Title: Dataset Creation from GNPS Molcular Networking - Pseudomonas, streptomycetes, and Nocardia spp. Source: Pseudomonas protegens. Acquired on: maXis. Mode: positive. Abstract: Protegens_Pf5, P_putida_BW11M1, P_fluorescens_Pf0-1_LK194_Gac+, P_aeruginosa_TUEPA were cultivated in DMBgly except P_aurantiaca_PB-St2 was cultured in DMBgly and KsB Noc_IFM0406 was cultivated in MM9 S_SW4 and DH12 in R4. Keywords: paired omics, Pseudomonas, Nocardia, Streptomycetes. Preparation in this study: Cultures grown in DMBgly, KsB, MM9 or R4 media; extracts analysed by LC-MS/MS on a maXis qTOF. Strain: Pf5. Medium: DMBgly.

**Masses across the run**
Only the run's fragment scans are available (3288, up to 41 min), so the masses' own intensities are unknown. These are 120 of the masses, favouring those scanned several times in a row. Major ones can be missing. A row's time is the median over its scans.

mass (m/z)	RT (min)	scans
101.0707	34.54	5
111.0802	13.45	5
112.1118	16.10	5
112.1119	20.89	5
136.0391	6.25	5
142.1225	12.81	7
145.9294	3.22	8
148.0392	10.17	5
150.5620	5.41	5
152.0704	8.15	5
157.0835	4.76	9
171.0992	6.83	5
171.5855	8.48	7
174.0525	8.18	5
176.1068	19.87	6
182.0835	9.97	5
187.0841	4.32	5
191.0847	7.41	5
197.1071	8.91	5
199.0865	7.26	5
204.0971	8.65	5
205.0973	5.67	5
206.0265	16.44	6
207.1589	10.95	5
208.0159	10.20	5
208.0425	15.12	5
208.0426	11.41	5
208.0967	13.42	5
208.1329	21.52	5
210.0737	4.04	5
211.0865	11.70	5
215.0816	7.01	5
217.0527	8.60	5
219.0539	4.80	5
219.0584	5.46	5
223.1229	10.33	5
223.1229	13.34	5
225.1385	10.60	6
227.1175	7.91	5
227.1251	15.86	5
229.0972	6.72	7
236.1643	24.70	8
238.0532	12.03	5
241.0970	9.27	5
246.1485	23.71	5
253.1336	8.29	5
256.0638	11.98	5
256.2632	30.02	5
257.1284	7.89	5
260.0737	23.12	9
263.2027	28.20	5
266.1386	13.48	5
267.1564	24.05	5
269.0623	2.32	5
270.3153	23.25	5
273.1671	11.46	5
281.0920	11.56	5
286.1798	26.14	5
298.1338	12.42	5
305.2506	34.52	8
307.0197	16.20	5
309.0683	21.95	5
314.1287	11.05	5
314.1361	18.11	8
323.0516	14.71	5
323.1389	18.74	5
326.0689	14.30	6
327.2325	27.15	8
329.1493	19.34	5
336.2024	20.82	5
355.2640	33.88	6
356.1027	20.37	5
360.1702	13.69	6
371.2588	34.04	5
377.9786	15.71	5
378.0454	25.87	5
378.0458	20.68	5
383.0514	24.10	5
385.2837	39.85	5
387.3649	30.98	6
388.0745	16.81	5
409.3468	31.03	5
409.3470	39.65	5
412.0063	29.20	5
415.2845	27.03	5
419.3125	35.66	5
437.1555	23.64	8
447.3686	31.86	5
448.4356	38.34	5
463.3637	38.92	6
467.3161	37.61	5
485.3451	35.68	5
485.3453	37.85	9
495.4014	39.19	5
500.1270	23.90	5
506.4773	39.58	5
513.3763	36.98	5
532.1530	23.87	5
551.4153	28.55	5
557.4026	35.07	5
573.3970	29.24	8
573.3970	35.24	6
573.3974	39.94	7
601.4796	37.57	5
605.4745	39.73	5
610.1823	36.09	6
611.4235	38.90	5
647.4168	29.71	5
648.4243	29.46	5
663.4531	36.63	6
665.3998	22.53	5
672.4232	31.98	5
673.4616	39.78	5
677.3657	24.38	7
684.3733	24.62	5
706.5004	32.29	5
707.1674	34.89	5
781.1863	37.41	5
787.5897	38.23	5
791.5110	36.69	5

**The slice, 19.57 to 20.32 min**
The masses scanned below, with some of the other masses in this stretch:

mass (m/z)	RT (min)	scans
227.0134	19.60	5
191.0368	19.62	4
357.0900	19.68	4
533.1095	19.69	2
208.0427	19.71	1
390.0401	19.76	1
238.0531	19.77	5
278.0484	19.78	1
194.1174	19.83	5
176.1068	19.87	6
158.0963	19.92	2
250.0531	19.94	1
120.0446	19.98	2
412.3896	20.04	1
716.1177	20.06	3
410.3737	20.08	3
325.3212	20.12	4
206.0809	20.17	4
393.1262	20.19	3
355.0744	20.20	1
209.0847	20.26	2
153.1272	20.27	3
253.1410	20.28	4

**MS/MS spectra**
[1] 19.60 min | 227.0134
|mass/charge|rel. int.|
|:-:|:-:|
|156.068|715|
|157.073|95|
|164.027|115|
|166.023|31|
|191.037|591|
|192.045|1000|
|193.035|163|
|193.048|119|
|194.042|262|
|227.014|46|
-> Tentatively aminopyrrolnitrin, Nc1c(Cl)cccc1-c1c[nH]cc1Cl (C10H8Cl2N2, [M+H]+). Estimated probability 0.70.
Chance of each structure for C10H8Cl2N2 [M+H]+:
  aminopyrrolnitrin, Nc1c(Cl)cccc1-c1c[nH]cc1Cl, p=70%
  other, p=30%

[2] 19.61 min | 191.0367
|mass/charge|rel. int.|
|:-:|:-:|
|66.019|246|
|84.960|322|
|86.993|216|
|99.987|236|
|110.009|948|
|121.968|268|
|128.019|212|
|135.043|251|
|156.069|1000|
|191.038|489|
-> The ion is C10H8ClN2+. A better scan would help confirm this. Much of the strong signal is not assigned to this ion.

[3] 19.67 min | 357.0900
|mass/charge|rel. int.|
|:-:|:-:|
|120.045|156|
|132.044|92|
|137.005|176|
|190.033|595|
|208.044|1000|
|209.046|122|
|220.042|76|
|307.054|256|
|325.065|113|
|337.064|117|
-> C18H17N2O4S+; most likely C18H16N2O4S as [M+H]+. No structure assigned. Estimated probability 0.77.

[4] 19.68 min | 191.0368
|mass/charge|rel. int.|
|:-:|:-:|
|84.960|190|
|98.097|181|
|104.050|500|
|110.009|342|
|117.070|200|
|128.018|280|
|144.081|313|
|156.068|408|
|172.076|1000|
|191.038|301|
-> The ion is C10H8ClN2+. A better scan would help confirm this. Much of the strong signal is not assigned to this ion.

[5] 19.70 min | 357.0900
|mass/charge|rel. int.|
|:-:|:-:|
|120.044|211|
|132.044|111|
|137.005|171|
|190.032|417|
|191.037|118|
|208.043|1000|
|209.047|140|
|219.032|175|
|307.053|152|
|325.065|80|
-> C18H17N2O4S+; most likely C18H16N2O4S as [M+H]+. No structure assigned. Estimated probability 0.76.

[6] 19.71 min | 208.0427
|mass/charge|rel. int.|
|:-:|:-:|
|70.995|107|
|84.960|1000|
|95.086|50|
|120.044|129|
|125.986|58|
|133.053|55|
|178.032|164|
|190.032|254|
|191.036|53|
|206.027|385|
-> C10H10NO2S+; most likely C10H9NO2S as [M+H]+. No structure assigned.

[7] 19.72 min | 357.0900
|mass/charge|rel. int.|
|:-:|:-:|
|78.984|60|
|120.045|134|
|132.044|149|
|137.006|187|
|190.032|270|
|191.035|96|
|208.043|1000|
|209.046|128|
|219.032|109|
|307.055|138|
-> C18H17N2O4S+; most likely C18H16N2O4S as [M+H]+. No structure assigned. Estimated probability 0.75.

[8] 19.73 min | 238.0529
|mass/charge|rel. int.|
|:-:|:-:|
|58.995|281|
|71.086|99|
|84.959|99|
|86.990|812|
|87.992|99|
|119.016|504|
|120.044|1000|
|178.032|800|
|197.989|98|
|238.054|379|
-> C11H12NO3S+; most likely C11H11NO3S as [M+H]+. No structure assigned. Estimated probability 0.95. Class: Carboxylic acids and derivatives.
Chance of each structure for C11H11NO3S [M+H]+:
  COC(=O)C1CSC(c2ccccc2O)=N1, p=46%
  other, p=54%

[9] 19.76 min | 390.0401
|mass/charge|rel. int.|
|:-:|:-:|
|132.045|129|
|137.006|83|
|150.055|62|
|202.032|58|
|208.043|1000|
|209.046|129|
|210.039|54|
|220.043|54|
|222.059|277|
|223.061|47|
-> Tentative formulas, best first: C15H17ClNO7S+ 0.11.

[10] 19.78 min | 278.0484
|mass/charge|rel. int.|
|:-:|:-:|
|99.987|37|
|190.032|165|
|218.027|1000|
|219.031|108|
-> C13H12NO4S+; most likely C13H11NO4S as [M+H]+. No structure assigned. Estimated probability 0.80.

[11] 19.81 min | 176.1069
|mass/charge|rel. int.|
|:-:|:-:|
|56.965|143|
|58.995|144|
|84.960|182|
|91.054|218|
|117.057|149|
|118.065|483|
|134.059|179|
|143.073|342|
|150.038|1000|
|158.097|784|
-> C11H14NO+; most likely C11H13NO as [M+H]+. No structure assigned. Estimated probability 0.84.

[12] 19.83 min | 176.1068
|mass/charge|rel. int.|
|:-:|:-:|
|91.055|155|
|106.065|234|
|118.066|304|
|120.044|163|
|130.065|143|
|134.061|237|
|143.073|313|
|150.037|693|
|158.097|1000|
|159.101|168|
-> C11H14NO+; most likely C11H13NO as [M+H]+. No structure assigned. Estimated probability 0.85.

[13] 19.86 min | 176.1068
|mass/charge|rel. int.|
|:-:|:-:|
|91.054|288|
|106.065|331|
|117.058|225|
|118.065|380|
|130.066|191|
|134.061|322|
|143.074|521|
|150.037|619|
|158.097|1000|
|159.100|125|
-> C11H14NO+; most likely C11H13NO as [M+H]+. No structure assigned. Estimated probability 0.85.

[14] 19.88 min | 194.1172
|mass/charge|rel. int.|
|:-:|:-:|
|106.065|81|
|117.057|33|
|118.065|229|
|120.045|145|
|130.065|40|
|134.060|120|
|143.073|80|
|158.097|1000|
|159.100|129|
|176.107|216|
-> C11H16NO2+; most likely C11H15NO2 as [M+H]+. No structure assigned. Estimated probability 1.00. Class: Benzene and substituted derivatives.
Chance of each structure for C11H15NO2 [M+H]+:
  2-(butylamino)benzoic acid, CCCCNc1ccccc1C(=O)O, p=41%
  other, p=59%

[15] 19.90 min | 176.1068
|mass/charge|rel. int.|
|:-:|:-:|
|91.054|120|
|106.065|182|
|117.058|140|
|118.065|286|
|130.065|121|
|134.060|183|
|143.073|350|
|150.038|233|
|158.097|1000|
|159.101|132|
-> Appears at about the same time as scan 14, and together they fit one molecule, C11H15NO2, as [M+H]+ there and [M+H-H2O]+ here. That would make the ion C11H14NO+.

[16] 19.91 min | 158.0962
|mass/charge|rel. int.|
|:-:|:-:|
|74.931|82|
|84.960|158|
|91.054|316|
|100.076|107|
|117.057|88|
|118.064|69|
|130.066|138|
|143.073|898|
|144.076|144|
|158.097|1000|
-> Elutes with scan 11, and together they fit one molecule, C11H13NO, as [M+H]+ there and [M+H-H2O]+ here. That would make the ion C11H12N+.

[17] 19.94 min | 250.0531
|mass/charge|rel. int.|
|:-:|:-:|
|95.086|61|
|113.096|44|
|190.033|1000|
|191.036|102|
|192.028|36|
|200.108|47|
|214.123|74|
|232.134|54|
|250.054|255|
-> Tentative composition C12H12NO3S+. Estimated probability 0.61.

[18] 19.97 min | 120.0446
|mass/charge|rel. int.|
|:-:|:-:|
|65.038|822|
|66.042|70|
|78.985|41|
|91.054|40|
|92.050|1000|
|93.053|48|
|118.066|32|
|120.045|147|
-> [M+H-H2O]+ of C7H7NO2; probably 2-Aminobenzoic acid, Nc1ccccc1C(=O)O or a near isomer. Estimated probability 0.75.
Chance of each structure for C7H7NO2 [M+H-H2O]+:
  2-Aminobenzoic acid, Nc1ccccc1C(=O)O, p=47%
  other, p=53%

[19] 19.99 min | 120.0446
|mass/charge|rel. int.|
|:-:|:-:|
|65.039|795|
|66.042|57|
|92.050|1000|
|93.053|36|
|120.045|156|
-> [M+H-H2O]+ of C7H7NO2; probably 2-Aminobenzoic acid, Nc1ccccc1C(=O)O or a near isomer. Estimated probability 0.75.
Chance of each structure for C7H7NO2 [M+H-H2O]+:
  2-Aminobenzoic acid, Nc1ccccc1C(=O)O, p=47%
  other, p=53%

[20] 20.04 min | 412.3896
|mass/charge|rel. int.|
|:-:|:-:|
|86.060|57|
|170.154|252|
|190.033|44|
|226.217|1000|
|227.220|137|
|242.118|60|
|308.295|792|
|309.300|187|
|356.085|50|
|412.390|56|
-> C24H50N3O2+; most likely C24H49N3O2 as [M+H]+. No structure assigned. Estimated probability 0.88.

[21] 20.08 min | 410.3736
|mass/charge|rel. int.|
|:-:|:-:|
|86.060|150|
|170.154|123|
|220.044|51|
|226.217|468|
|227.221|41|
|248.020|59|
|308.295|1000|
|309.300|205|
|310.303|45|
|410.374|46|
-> C24H48N3O2+; most likely C24H47N3O2 as [M+H]+. No structure assigned. Estimated probability 0.92.

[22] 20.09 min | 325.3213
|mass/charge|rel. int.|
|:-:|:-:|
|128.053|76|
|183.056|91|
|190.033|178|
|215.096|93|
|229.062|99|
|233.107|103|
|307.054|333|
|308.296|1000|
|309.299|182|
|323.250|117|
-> C20H41N2O+; most likely C20H40N2O as [M+H]+. No structure assigned. Estimated probability 0.87.

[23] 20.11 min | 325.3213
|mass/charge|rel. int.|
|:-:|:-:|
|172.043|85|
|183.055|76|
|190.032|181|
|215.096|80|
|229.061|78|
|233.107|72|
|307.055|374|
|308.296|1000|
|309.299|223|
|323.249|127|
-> C20H41N2O+; most likely C20H40N2O as [M+H]+. No structure assigned. Estimated probability 0.87.

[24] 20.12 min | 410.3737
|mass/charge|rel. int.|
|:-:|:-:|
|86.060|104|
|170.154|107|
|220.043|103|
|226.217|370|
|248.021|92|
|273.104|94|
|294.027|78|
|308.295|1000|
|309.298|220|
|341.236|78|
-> Tentative formulas, best first: C24H48N3O2+ 0.75. The first would be C24H47N3O2 as [M+H]+. Small ions: 86.060 C4H8NO+.

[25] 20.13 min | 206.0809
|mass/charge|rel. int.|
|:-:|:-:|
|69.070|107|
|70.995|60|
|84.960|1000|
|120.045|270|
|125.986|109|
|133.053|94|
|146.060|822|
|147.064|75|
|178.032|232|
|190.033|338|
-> Tentative composition C11H12NO3+. A better scan would help confirm this.

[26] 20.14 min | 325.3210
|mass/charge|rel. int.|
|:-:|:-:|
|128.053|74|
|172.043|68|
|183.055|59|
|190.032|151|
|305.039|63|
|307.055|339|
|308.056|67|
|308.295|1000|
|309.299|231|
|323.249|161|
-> C20H41N2O+; most likely C20H40N2O as [M+H]+. No structure assigned. Estimated probability 0.87.

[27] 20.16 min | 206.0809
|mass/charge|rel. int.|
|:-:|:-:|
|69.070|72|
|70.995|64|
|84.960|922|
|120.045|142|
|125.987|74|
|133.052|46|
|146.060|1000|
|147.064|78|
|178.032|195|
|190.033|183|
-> Likely calcium adduct ion: CaC5H16N3O3+. Estimated probability 0.82.

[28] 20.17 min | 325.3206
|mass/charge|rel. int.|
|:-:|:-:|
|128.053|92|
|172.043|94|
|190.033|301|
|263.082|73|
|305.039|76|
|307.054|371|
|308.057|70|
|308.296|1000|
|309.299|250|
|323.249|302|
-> C20H41N2O+; most likely C20H40N2O as [M+H]+. No structure assigned. Much of the strong signal is not assigned to this ion.

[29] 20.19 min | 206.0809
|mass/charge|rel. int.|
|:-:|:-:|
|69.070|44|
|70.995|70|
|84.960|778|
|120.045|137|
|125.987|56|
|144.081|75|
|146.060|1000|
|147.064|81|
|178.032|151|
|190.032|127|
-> Likely calcium adduct ion: CaC5H16N3O3+. Estimated probability 0.82.

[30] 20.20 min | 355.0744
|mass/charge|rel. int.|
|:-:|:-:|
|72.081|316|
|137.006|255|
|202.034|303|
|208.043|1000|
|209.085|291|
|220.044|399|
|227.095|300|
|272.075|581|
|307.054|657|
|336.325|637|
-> Small ions: 72.081 C4H10N+.

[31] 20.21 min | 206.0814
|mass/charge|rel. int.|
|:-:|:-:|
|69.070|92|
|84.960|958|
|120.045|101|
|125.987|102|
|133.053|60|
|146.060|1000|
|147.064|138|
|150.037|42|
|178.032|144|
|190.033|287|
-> C11H12NO3+; most likely C11H11NO3 as [M+H]+. No structure assigned.

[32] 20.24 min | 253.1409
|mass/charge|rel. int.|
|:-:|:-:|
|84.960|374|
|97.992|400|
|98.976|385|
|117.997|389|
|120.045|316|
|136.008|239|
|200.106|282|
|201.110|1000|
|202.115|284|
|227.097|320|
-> Not annotated.

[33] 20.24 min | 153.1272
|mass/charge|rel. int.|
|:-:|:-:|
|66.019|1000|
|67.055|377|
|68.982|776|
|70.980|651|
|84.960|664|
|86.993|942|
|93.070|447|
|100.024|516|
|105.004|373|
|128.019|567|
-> Tentative composition C10H17O+. Much of the strong signal is not assigned to this ion.

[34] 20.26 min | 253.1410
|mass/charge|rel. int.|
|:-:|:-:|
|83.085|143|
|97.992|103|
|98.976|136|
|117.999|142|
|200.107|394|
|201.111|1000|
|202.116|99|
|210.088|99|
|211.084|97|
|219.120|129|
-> Small ions: 83.085 C6H11+.

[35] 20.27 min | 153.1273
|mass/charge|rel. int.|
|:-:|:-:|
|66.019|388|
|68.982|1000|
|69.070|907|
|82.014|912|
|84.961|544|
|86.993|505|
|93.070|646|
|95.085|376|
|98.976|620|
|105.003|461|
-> Tentative composition C10H17O+. Much of the strong signal is not assigned to this ion.

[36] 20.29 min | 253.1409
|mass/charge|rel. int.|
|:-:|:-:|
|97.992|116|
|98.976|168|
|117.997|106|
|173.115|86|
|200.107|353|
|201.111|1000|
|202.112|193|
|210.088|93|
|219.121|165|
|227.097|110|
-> No annotation.

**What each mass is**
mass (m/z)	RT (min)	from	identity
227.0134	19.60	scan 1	tentatively aminopyrrolnitrin, C10H8Cl2N2 [M+H]+
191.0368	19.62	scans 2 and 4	probably C10H8ClN2+ (the spectrum may be mixed)
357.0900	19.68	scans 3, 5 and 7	probably C18H16N2O4S [M+H]+
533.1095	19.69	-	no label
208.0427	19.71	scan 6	probably C10H9NO2S [M+H]+
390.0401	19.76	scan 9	no label
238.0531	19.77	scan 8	probably C11H11NO3S [M+H]+
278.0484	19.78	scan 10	probably C13H11NO4S [M+H]+
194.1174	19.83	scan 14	probably C11H15NO2 [M+H]+
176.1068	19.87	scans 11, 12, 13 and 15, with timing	probably [M+H-H2O]+ of the molecule that gives 194.1174 (C11H15NO2)
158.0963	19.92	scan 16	probably C11H12N+
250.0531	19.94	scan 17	tentatively C12H12NO3S+
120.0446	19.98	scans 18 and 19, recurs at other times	likely 2-Aminobenzoic acid or an isomer, C7H7NO2 [M+H-H2O]+ (perhaps background, or a peak's tail)
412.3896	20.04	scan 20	probably C24H49N3O2 [M+H]+
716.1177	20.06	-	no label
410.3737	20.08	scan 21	probably C24H47N3O2 [M+H]+
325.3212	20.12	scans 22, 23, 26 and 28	probably C20H40N2O [M+H]+
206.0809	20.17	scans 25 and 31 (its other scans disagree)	probably C11H11NO3 [M+H]+
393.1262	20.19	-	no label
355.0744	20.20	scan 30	no label
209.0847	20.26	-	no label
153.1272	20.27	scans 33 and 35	tentatively C10H17O+ (the spectrum may be mixed)
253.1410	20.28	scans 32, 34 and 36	no label

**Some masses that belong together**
- At 19.83 min, 2 masses probably come from one molecule, C11H15NO2: 194.1174 [M+H]+ and 176.1068 [M+H-H2O]+.